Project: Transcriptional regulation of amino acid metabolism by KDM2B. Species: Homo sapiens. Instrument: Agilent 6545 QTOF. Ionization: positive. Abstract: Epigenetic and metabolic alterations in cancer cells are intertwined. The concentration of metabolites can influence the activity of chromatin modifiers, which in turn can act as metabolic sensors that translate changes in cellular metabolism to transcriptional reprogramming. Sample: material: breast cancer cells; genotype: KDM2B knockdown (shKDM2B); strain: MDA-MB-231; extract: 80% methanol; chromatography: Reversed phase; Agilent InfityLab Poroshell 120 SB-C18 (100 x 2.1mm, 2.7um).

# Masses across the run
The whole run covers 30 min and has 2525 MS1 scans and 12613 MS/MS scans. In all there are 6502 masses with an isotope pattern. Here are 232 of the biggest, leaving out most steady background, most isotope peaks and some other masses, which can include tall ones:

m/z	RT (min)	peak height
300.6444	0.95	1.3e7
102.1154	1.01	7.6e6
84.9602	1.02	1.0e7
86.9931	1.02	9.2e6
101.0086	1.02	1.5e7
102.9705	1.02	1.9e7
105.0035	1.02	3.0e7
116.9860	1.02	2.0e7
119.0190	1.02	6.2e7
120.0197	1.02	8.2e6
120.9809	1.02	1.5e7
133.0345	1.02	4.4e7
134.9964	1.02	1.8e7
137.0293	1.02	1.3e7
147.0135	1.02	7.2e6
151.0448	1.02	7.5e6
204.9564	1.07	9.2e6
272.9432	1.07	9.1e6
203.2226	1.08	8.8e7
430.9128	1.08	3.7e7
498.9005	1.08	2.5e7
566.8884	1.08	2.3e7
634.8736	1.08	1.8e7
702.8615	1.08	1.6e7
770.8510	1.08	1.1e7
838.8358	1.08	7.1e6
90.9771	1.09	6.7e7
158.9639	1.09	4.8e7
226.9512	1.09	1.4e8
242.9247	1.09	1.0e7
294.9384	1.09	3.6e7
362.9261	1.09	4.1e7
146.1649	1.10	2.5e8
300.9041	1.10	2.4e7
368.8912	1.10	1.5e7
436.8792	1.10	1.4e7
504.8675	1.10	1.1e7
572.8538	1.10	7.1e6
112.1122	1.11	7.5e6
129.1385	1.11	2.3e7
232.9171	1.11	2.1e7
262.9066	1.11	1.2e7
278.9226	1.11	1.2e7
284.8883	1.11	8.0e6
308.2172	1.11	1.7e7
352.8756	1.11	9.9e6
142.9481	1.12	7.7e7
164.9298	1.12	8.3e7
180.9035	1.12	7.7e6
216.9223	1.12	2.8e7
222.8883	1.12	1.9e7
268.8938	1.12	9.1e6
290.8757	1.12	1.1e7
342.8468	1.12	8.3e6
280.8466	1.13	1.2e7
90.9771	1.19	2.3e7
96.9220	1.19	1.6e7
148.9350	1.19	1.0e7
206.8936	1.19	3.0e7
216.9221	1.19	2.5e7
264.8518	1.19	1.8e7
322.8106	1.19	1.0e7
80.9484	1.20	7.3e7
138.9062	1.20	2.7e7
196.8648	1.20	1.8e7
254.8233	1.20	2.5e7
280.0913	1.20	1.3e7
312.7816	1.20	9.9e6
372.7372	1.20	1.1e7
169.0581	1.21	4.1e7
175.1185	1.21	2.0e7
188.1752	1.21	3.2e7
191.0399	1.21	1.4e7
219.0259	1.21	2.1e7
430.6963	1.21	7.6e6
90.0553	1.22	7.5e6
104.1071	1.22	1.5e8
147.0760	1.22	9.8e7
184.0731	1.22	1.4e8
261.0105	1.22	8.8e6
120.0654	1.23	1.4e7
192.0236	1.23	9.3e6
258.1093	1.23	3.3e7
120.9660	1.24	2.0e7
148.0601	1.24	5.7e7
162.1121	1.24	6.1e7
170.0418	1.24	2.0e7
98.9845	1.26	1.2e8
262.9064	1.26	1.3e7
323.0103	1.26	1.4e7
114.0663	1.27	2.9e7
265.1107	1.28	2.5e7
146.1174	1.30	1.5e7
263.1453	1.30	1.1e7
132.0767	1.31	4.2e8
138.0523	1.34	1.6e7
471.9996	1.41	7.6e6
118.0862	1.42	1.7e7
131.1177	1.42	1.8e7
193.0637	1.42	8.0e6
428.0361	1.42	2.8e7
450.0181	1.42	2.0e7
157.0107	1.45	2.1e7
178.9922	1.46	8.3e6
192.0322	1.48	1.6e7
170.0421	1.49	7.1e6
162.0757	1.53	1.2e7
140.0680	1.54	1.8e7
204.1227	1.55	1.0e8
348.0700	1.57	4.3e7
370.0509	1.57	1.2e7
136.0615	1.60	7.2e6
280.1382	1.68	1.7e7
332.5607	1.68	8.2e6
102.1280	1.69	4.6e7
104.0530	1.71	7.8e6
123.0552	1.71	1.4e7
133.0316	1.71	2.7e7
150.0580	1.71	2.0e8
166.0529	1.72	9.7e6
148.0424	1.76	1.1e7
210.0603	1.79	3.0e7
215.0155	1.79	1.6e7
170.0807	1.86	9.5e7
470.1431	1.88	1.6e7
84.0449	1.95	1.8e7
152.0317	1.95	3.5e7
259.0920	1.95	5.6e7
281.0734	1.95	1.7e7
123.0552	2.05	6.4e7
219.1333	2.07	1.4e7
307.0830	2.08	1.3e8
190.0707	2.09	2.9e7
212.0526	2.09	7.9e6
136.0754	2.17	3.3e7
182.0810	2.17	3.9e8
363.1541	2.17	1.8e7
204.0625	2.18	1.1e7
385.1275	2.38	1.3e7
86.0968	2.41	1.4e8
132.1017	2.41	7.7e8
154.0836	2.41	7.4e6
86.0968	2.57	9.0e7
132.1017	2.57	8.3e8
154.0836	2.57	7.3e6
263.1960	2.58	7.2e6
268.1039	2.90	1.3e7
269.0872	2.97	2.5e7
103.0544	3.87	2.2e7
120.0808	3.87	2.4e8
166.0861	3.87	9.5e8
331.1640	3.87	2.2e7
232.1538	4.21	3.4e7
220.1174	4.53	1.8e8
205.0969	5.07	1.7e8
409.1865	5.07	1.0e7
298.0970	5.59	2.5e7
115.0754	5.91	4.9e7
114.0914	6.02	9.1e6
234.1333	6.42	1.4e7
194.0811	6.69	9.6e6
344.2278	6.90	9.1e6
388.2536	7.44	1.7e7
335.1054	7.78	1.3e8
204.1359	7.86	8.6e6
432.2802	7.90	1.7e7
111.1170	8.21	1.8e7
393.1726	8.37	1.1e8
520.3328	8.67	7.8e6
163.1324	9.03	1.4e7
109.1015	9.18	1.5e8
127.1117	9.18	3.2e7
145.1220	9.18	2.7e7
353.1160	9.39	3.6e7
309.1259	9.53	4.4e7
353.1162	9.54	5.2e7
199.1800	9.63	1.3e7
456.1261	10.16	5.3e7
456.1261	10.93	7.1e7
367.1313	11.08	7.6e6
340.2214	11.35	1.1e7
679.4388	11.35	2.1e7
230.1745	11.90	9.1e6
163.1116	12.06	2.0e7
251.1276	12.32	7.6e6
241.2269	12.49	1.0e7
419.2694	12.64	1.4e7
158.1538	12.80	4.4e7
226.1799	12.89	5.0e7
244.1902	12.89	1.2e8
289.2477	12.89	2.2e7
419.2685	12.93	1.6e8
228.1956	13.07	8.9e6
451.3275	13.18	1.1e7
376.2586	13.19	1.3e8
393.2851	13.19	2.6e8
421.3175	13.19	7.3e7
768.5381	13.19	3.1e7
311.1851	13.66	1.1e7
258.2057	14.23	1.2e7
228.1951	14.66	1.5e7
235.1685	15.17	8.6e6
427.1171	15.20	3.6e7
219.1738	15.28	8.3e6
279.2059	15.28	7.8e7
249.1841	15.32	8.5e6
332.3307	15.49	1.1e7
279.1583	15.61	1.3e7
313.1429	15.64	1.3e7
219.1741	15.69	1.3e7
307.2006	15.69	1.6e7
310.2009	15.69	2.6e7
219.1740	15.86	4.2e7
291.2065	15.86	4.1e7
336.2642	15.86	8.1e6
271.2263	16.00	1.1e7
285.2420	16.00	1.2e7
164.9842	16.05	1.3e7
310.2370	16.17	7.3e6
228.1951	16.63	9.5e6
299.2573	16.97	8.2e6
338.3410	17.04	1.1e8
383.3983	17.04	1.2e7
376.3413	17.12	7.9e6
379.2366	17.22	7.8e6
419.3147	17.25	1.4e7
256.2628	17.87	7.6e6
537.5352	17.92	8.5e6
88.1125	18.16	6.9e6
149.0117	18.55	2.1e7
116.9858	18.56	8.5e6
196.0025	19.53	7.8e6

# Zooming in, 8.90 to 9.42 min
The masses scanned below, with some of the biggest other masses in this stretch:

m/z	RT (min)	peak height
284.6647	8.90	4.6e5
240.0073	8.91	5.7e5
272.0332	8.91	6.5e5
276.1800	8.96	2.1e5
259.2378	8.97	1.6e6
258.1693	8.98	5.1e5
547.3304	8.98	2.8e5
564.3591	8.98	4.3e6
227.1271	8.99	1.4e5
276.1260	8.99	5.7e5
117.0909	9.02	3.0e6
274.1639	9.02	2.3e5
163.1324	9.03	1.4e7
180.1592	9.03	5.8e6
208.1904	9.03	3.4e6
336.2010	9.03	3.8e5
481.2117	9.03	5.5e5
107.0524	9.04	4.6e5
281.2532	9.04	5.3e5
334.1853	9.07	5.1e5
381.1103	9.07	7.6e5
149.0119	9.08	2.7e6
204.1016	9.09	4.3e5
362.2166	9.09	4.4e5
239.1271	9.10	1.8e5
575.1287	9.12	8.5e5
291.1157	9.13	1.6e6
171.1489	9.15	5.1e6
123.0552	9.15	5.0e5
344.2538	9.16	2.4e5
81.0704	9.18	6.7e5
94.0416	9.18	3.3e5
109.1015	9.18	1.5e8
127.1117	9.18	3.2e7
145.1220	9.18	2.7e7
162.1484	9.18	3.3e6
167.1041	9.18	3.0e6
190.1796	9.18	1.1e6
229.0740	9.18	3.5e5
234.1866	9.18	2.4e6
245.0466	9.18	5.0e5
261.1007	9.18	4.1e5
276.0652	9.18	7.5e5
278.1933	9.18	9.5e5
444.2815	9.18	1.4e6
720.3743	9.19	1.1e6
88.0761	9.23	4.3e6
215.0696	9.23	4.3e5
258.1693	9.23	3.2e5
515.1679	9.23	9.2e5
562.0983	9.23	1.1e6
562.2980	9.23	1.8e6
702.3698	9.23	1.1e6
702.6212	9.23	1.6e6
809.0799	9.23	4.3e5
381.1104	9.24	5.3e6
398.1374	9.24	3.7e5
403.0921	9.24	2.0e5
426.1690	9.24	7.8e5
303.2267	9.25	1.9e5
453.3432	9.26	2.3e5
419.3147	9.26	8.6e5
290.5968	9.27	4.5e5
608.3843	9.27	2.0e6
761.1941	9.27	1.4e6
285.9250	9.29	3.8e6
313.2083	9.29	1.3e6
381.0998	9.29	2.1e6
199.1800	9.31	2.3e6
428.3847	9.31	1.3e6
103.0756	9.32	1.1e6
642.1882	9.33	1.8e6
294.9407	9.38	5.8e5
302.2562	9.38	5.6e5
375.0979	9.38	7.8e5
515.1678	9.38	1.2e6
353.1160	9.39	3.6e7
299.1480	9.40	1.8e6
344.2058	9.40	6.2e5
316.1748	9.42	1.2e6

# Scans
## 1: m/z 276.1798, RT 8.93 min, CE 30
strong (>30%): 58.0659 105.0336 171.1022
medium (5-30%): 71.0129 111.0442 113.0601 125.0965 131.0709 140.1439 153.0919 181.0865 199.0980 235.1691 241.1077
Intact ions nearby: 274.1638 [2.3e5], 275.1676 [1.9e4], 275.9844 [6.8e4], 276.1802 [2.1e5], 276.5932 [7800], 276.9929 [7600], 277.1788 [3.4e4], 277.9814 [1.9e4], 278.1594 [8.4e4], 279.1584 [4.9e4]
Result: The ion is C13H26NO5+. Confidence 0.99.
Peaks: 71.0129: C3H3O2+ | 105.0336: C7H5O+ | 111.0442: C6H7O2+ | 113.0601: C6H9O2+ | 125.0965: C8H13O+ | 131.0709: C6H11O3+ | 171.1022: C9H15O3+ | 181.0865: C10H13O3+ | 199.0980: C10H15O4+

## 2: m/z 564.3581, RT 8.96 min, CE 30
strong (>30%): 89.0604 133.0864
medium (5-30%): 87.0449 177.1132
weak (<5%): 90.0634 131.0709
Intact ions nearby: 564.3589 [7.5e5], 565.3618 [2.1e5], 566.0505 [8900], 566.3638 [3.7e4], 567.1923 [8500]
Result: Level 3: C24H50O13 | [M+NH4]+ | dodecaethylene glycol or isomer | OCCOCCOCCOCCOCCOCCOCCOCCOCCOCCOCCOCCO.
Peaks: 87.0449: C4H7O2+ | 89.0604: C4H9O2+ | 131.0709: C6H11O3+ | 133.0864: C6H13O3+ | 177.1132: C8H17O4+

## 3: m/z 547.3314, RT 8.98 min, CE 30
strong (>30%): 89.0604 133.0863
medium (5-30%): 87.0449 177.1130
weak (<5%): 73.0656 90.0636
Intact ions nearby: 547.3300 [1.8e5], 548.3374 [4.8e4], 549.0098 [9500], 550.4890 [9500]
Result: Appears at about the same time as scan 2, and together they fit one molecule, C24H50O13, as [M+NH4]+ there and [M+H]+ here. Likely dodecaethylene glycol, OCCOCCOCCOCCOCCOCCOCCOCCOCCOCCOCCOCCO (C24H50O13, [M+H]+). Confidence 0.84. Likely class: Organooxygen compounds.
Peaks: 87.0449: C4H7O2+ | 89.0604: C4H9O2+ from *CCOCCO | 133.0863: C6H13O3+ from *CCOCCOCCO | 177.1130: C8H17O4+ from *CCOCCOCCOCCO
Ranked candidates for C24H50O13 [M+H]+: dodecaethylene glycol, OCCOCCOCCOCCOCCOCCOCCOCCOCCOCCOCCOCCO (0.84) | something else (0.16)

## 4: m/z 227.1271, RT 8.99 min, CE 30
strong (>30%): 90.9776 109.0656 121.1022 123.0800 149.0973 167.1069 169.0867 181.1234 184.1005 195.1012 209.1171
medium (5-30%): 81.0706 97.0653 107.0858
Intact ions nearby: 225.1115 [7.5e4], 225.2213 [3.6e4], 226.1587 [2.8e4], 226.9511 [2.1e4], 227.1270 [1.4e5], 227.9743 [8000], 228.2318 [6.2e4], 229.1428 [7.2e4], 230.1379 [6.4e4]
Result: Ion C12H19O4+, likely [M+H]+ of C12H18O4; structure open. Confidence 0.94.
Peaks: 81.0706: C6H9+ | 97.0653: C6H9O+ | 107.0858: C8H11+ | 109.0656: C7H9O+ | 121.1022: C9H13+ | 123.0800: C8H11O+ | 149.0973: C10H13O+ | 167.1069: C10H15O2+ | 169.0867: C9H13O3+ | 181.1234: C11H17O2+ | 195.1012: C11H15O3+ | 209.1171: C12H17O3+
Ranked candidates for C12H18O4 [M+H]+: bis(prop-2-enyl) hexanedioate, C=CCOC(=O)CCCCC(=O)OCC=C (0.08) | 3, 5, 7-trimethyl-2, 5-octadienedioic-8-methyl ester, COC(=O)C(C)C=C(C)CC(C)=CC(=O)O (0.03) | something else (0.89)

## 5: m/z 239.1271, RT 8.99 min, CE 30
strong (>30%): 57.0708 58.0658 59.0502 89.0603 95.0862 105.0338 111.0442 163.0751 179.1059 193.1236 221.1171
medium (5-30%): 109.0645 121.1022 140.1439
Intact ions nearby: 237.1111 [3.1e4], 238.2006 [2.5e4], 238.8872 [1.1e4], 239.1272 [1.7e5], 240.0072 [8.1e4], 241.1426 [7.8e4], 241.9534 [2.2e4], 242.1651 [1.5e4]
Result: Ion C13H19O4+, likely [M+H]+ of C13H18O4; structure open. Confidence 0.96.
Peaks: 57.0708: C4H9+ | 59.0502: C3H7O+ | 89.0603: C4H9O2+ | 95.0862: C7H11+ | 105.0338: C7H5O+ | 109.0645: C7H9O+ | 111.0442: C6H7O2+ | 121.1022: C9H13+ | 163.0751: C10H11O2+ | 193.1236: C12H17O2+ | 221.1171: C13H17O3+

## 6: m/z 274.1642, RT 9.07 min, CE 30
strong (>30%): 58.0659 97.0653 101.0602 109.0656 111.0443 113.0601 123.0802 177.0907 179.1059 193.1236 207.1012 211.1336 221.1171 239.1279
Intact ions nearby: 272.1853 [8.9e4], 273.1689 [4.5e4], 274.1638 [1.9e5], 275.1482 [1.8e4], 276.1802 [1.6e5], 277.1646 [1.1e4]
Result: The ion is C13H24NO5+. Confidence 0.99.
Peaks: 97.0653: C6H9O+ | 101.0602: C5H9O2+ | 109.0656: C7H9O+ | 111.0443: C6H7O2+ | 113.0601: C6H9O2+ | 123.0802: C8H11O+ | 177.0907: C11H13O2+ | 193.1236: C12H17O2+ | 211.1336: C12H19O3+ | 221.1171: C13H17O3+ | 239.1279: C13H19O4+

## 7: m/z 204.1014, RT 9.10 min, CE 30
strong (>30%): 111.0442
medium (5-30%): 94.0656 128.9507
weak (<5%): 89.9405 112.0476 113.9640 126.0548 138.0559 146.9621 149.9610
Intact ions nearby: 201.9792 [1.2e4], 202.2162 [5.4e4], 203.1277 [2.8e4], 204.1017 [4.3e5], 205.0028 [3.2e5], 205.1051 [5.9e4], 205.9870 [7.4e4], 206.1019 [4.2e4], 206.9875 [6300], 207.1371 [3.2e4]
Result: The ion is C12H14NO2+. Confidence 0.99.
Peaks: 94.0656: C6H8N+ | 111.0442: C6H7O2+
Ranked candidates for C12H13NO2 [M+H]+: [5-(anilinomethyl)furan-2-yl]methanol, OCc1ccc(CNc2ccccc2)o1 (0.18) | something else (0.82)

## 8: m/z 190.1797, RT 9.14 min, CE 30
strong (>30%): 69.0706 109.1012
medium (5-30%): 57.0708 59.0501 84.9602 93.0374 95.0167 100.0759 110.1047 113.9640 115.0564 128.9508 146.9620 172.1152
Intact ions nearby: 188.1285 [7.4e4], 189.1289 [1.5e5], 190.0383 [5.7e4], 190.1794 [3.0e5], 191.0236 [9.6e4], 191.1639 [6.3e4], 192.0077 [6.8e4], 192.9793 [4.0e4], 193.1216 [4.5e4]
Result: Ion C10H24NO2+, likely [M+NH4]+ of C10H20O2; structure open. Confidence 0.95.
Peaks: 57.0708: C4H9+ | 59.0501: C3H7O+ | 69.0706: C5H9+ | 109.1012: C8H13+

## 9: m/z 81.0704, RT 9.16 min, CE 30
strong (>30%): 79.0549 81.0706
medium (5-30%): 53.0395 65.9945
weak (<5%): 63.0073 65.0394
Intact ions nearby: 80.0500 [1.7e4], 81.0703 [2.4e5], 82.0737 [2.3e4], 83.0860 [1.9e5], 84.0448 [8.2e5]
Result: Mass differences fit C2H4 to 53.0395. Low-mass fragments fit 79.0549 C6H7+.

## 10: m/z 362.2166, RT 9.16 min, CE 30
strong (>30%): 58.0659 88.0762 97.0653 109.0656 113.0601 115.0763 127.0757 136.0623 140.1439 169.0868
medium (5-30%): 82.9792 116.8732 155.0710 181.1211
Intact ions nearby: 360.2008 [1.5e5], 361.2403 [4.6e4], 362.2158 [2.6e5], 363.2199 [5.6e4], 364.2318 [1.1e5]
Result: Tentative composition C17H32NO7+. Confidence 0.70.
Peaks: 58.0659: C3H8N+ | 88.0762: C4H10NO+ | 97.0653: C6H9O+ | 109.0656: C7H9O+ | 113.0601: C6H9O2+ | 115.0763: C6H11O2+ | 127.0757: C7H11O2+ | 140.1439: C9H18N+ | 155.0710: C8H11O3+ | 169.0868: C9H13O3+
Ranked candidates: CC(C)(C)OC(=O)N1C(C2OC(C)(C)OC2C(O)CO)COC1(C)C as [M+H]+ (0.18) | Monic acid A, CC(=CC(=O)O)CC1OCC(CC2OC2C(C)C(C)O)C(O)C1O as [M+NH4]+ (0.06) | [6-oxo-6-(2-prop-2-enoyloxyethoxy)hexyl] 6-hydroxyhexanoate, C=CC(=O)OCCOC(=O)CCCCCOC(=O)CCCCCO as [M+NH4]+ (0.05) | something else (0.71)

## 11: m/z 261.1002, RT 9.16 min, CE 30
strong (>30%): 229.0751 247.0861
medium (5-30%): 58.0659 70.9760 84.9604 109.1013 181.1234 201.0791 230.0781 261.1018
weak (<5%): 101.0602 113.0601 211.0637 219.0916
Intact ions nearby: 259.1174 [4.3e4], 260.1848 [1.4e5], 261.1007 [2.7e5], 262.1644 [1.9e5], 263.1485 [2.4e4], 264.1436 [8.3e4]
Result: Mass differences fit CH4O to 229.0751. Low-mass fragments fit 109.1013 C8H13+.

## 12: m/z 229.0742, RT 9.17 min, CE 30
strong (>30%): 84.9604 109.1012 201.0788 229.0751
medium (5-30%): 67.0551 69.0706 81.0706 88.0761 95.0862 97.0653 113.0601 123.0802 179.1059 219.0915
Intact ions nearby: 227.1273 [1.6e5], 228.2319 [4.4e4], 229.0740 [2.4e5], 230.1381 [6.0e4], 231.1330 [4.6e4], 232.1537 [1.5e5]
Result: Low-mass fragments fit 113.0601 C6H9O2+, 109.1012 C8H13+, 97.0653 C6H9O+, 95.0862 C7H11+, 88.0761 C4H10NO+, 81.0706 C6H9+, 69.0706 C5H9+.

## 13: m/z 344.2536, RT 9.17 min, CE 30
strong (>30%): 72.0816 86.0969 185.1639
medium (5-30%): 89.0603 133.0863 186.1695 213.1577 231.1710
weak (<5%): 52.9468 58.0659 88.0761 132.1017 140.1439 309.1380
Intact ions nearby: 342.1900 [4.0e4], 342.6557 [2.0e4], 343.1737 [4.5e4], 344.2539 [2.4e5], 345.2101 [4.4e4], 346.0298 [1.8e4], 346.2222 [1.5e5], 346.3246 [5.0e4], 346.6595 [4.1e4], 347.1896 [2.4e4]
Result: The ion is C17H34N3O4+. Confidence 1.00.
Peaks: 72.0816: C4H10N+ | 86.0969: C5H12N+ | 231.1710: C11H23N2O3+

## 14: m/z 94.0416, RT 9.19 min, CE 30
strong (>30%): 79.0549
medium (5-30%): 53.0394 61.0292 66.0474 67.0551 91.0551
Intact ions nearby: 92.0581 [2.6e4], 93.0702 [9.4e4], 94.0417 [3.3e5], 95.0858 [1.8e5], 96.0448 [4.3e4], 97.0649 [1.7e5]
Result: Mass differences fit CO to 66.0474.

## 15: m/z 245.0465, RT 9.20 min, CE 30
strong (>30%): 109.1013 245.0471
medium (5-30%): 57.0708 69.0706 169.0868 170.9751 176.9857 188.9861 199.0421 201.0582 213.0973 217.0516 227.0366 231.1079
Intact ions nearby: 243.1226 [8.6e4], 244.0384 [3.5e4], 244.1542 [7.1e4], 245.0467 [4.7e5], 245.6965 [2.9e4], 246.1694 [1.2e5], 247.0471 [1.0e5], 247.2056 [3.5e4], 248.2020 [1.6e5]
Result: Mass differences fit H2O to 227.0366. Ranked ion formulas (unconfirmed): C10H13O5S+, score 0.53. The first would be C10H12O5S as [M+H]+. Assuming C10H13O5S+: assigned product ions: 201.0582 C9H13O3S+, 199.0421 C9H11O3S+, 188.9861 C6H5O5S+, 176.9857 C5H5O5S+, 169.0868 C9H13O3+, 109.1013 C8H13+, 69.0706 C5H9+, 57.0708 C4H9+.

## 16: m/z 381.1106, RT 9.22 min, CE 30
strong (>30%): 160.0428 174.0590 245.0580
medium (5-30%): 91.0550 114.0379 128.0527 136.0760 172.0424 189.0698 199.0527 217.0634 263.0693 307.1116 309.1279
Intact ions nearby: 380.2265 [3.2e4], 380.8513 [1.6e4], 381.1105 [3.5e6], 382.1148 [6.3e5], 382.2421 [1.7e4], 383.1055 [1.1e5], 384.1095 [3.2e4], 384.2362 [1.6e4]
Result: Ion C17H21N2O6S+, likely [M+H]+ of C17H20N2O6S; structure open. Confidence 0.84.
Peaks: 91.0550: C7H7+ | 114.0379: C5H8NS+ | 128.0527: C6H10NS+ | 136.0760: C8H10NO+ | 160.0428: C6H10NO2S+ | 172.0424: C7H10NO2S+ | 174.0590: C7H12NO2S+ | 307.1116: C15H19N2O3S+ | 309.1279: C15H21N2O3S+
Ranked candidates for C17H20N2O6S [M+H]+: CC1(C)SC(C(NC(=O)Cc2ccccc2)C(=O)O)N(C=O)C1C(=O)O (0.43) | something else (0.57)

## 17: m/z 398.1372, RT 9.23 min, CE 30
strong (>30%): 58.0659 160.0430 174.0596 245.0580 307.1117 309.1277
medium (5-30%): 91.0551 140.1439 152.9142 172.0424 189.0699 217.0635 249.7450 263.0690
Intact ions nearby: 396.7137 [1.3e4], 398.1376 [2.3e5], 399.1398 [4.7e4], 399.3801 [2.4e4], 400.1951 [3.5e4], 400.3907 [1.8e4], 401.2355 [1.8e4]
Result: Appears at about the same time as scan 16, and together they fit one molecule, C17H20N2O6S, as [M+H]+ there and [M+NH4]+ here. That would make the ion C17H24N3O6S+.
Peaks: 58.0659: C3H8N+ | 91.0551: C7H7+ | 140.1439: C9H18N+ | 160.0430: C6H10NO2S+ | 172.0424: C7H10NO2S+ | 174.0596: C7H12NO2S+ | 263.0690: C15H9N3O2+• | 307.1117: C15H19N2O3S+ | 309.1277: C15H21N2O3S+

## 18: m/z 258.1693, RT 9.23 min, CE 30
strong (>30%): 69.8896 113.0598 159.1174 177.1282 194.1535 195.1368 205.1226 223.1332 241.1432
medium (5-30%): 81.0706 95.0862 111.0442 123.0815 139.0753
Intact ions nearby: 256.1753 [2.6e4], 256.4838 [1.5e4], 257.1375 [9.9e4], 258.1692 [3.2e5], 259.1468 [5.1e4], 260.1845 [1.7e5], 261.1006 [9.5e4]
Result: Ion C13H24NO4+, likely [M+NH4]+ of C13H20O4; structure open. Confidence 0.78.
Peaks: 81.0706: C6H9+ | 95.0862: C7H11+ | 111.0442: C6H7O2+ | 113.0598: C6H9O2+ | 123.0815: C8H11O+ | 139.0753: C8H11O2+ | 159.1174: C12H15+ | 177.1282: C12H17O+ | 205.1226: C13H17O2+ | 223.1332: C13H19O3+ | 241.1432: C13H21O4+

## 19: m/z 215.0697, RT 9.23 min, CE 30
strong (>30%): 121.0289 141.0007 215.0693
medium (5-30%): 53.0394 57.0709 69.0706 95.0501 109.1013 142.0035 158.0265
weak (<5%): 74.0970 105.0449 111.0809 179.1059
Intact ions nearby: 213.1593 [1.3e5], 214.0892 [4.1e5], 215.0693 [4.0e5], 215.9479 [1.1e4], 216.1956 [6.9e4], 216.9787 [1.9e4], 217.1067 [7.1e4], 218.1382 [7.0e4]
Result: Low-mass fragments fit 69.0706 C5H9+.

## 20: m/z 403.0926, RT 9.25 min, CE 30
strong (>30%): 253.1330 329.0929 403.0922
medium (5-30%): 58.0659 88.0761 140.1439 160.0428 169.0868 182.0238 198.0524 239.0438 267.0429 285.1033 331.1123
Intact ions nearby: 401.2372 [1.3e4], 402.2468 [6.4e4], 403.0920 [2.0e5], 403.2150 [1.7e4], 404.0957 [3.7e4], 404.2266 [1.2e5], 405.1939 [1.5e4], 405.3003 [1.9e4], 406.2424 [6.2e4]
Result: Elutes with scan 16, and the two masses fit one molecule, C17H20N2O6S, as [M+H]+ there and [M+Na]+ here. Without that clue: Low-mass fragments fit 169.0868 C9H13O3+, 140.1439 C9H18N+, 88.0761 C4H10NO+.

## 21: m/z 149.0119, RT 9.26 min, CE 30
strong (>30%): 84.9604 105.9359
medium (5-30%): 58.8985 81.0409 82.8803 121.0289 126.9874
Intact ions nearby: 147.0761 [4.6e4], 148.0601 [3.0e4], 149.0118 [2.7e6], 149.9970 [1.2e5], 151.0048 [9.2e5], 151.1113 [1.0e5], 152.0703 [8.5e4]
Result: Reads as inorganic or metal-containing ion. Confidence 0.65.

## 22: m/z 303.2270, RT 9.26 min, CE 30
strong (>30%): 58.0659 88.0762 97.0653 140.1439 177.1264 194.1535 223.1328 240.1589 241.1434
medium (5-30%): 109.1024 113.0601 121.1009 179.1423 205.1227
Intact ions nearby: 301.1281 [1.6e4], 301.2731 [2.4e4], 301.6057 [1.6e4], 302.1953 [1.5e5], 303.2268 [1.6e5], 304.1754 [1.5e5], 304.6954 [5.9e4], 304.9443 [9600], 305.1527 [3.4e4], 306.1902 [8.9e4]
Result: Tentative composition C15H31N2O4+. Another ion of the same compound would help confirm this.

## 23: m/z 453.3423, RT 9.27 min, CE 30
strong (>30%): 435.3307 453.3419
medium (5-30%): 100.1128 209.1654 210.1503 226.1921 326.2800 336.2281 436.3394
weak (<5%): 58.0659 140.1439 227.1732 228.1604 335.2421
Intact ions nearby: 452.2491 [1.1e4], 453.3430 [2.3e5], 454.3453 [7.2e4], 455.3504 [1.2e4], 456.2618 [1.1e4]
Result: Low-mass fragments fit 140.1439 C9H18N+, 100.1128 C6H14N+.

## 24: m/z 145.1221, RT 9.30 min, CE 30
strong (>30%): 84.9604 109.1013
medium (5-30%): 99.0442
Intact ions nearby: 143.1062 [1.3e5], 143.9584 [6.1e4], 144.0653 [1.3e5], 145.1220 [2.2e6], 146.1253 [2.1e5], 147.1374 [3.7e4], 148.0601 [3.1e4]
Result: Ion C8H17O2+, likely [M+H]+ of C8H16O2; structure open. Confidence 0.73.
Peaks: 109.1013: C8H13+

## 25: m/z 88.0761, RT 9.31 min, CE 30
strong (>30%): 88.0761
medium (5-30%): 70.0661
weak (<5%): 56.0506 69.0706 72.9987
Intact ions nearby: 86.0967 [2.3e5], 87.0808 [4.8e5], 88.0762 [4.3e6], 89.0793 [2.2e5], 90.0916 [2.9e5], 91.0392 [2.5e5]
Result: The ion is C4H10NO+. Confidence 0.92.
Peaks: 56.0506: C3H6N+ | 70.0661: C4H8N+ | 88.0761: C4H10NO+ precursor
Ranked candidates: Diethanolamine, OCCNCCO as [M+H-H2O]+ (0.28) | 1,2-dimethylaziridin-2-ol, CN1CC1(C)O as [M+H]+ (0.05) | 2-(1-Aziridinyl)ethanol, OCCN1CC1 as [M+H]+ (0.04) | something else (0.63)

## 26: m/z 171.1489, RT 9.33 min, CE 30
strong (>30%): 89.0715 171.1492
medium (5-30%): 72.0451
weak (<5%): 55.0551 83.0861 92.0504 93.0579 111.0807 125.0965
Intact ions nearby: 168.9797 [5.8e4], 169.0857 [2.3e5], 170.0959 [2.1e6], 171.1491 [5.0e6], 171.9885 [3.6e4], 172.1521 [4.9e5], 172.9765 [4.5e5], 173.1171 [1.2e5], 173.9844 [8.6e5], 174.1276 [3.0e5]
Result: [M+H]+ of C9H18N2O; best candidate, uncertain: 3-Cyclohexyl-1,1-dimethylurea, CN(C)C(=O)NC1CCCCC1. Confidence 0.66.
Peaks: 72.0451: C3H6NO+ | 83.0861: C6H11+ | 89.0715: C3H9N2O+ | 171.1492: C9H19N2O+ precursor
Ranked candidates for C9H18N2O [M+H]+: 3-Cyclohexyl-1,1-dimethylurea, CN(C)C(=O)NC1CCCCC1 (0.66) | something else (0.34)

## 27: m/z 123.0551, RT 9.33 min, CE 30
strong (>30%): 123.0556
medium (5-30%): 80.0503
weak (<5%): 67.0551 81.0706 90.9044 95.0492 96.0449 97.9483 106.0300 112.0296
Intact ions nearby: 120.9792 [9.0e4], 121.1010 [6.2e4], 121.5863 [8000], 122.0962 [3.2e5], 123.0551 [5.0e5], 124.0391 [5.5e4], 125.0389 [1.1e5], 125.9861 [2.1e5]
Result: Tentatively Nicotinamide, NC(=O)c1cccnc1 or a related isomer (C6H6N2O, [M+H]+). Confidence 0.65. Likely class: Pyridines and derivatives.
Peaks: 67.0551: C5H7+ | 80.0503: C5H6N+ | 96.0449: C5H6NO+ | 106.0300: C6H4NO+ | 123.0556: C6H7N2O+ precursor
Ranked candidates for C6H6N2O [M+H]+: Nicotinamide, NC(=O)c1cccnc1 (0.40) | something else (0.60)

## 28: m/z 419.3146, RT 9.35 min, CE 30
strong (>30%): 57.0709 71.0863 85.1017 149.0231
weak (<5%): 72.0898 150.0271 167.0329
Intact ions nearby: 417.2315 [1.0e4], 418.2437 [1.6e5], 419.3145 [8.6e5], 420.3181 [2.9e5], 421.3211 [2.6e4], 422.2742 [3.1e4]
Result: Low-mass fragments fit 85.1017 C6H13+, 71.0863 C5H11+.

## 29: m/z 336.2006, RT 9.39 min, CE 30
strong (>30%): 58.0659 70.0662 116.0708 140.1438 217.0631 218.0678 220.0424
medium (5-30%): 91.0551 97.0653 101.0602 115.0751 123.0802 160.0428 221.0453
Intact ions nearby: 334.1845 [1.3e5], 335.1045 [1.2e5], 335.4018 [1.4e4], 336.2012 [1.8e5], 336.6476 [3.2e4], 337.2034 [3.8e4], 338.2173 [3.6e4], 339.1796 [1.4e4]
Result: The ion is C15H30NO7+. A better scan would help confirm this. Confidence 0.92.
Peaks: 91.0551: C7H7+ | 97.0653: C6H9O+ | 101.0602: C5H9O2+ | 115.0751: C6H11O2+ | 123.0802: C8H11O+

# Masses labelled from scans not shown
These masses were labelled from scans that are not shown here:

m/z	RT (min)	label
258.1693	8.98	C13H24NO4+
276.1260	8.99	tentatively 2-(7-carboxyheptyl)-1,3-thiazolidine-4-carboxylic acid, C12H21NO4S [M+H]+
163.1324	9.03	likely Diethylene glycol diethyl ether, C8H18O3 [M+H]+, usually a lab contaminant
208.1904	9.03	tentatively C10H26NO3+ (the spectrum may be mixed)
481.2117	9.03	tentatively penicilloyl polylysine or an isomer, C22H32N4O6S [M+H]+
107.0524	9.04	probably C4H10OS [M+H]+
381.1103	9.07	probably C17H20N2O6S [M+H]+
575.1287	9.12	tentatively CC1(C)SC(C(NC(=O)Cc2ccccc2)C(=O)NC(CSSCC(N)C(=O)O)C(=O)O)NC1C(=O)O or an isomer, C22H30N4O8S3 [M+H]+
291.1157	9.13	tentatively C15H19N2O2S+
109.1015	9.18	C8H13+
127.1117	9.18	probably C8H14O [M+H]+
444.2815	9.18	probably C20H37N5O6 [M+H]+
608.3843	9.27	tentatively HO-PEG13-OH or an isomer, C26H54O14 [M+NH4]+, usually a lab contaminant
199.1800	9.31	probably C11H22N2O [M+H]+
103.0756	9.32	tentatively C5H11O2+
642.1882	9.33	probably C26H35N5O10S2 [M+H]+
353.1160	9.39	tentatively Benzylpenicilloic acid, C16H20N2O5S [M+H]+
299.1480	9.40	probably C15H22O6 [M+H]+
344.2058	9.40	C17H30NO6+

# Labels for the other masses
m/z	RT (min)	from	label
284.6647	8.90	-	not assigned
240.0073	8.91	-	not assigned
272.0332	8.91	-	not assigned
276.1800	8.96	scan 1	C13H26NO5+
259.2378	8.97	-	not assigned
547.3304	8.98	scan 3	likely dodecaethylene glycol, C24H50O13 [M+H]+, usually a lab contaminant
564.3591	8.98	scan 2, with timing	probably [M+NH4]+ of the molecule that gives 547.3304 (likely dodecaethylene glycol), usually a lab contaminant
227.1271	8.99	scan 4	probably C12H18O4 [M+H]+
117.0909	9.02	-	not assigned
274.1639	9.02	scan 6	C13H24NO5+
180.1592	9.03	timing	probably [M+NH4]+ of the molecule that gives 163.1324 (likely Diethylene glycol diethyl ether), usually a lab contaminant
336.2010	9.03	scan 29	probably C15H30NO7+
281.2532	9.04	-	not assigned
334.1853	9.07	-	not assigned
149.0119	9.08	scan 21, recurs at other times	probably an inorganic or metal-containing ion (perhaps background, or a peak's tail)
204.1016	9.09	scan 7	C12H14NO2+
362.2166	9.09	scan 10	tentatively C17H32NO7+
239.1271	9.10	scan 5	probably C13H18O4 [M+H]+
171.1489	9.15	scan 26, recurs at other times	tentatively 3-Cyclohexyl-1,1-dimethylurea, C9H18N2O [M+H]+ (perhaps background, or a peak's tail)
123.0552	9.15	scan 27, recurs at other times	tentatively Nicotinamide or an isomer, C6H6N2O [M+H]+ (perhaps background, or a peak's tail)
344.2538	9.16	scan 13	C17H34N3O4+
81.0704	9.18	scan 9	not assigned
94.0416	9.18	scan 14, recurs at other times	not assigned (perhaps background, or a peak's tail)
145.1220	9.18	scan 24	probably C8H16O2 [M+H]+
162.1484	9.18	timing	probably [M+NH4]+ of the molecule that gives 145.1220 (C8H16O2)
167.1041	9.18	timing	probably [M+Na]+ of the molecule that gives 145.1220 (C8H16O2)
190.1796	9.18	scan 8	probably C10H20O2 [M+NH4]+
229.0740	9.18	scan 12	not assigned
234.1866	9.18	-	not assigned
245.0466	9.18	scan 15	not assigned
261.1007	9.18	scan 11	not assigned
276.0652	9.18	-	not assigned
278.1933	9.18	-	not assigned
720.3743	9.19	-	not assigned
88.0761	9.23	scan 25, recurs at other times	C4H10NO+ (perhaps background, or a peak's tail)
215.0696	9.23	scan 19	not assigned
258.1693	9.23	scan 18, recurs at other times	probably C13H20O4 [M+NH4]+ (perhaps background, or a peak's tail)
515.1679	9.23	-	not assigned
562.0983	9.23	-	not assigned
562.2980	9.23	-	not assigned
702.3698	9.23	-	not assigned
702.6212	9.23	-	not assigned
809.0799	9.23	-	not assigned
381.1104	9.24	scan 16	probably C17H20N2O6S [M+H]+
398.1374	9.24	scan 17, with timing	probably [M+NH4]+ of the molecule that gives 381.1104 (C17H20N2O6S)
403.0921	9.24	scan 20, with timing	probably [M+Na]+ of the molecule that gives 381.1104 (C17H20N2O6S)
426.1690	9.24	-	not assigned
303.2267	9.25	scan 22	tentatively C15H31N2O4+
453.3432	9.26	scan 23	not assigned
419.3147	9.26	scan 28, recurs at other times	not assigned (perhaps background, or a peak's tail)
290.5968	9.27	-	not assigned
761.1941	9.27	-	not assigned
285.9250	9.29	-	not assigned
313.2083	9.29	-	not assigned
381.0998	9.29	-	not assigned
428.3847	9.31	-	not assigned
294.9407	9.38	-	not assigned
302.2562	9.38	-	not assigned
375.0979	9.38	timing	probably [M+Na]+ of the molecule that gives 353.1160 (tentatively Benzylpenicilloic acid)
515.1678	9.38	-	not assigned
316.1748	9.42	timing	probably [M+NH4]+ of the molecule that gives 299.1480 (C15H22O6)

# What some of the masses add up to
- At 8.98 min, 2 masses probably come from one molecule, likely dodecaethylene glycol (C24H50O13), usually a lab contaminant: 547.3304 [M+H]+ and 564.3591 [M+NH4]+.
- At 9.03 min, 2 masses probably come from one molecule, likely Diethylene glycol diethyl ether (C8H18O3), usually a lab contaminant: 163.1324 [M+H]+ and 180.1592 [M+NH4]+.
- At 9.18 min, 3 masses probably come from one molecule, C8H16O2: 145.1220 [M+H]+, 167.1041 [M+Na]+ and 162.1484 [M+NH4]+.
- At 9.24 min, 3 masses probably come from one molecule, C17H20N2O6S: 381.1104 [M+H]+, 403.0921 [M+Na]+ and 398.1374 [M+NH4]+.
- At 9.39 min, 2 masses probably come from one molecule, tentatively Benzylpenicilloic acid (C16H20N2O5S): 353.1160 [M+H]+ and 375.0979 [M+Na]+.
- At 9.40 min, 2 masses probably come from one molecule, C15H22O6: 299.1480 [M+H]+ and 316.1748 [M+NH4]+.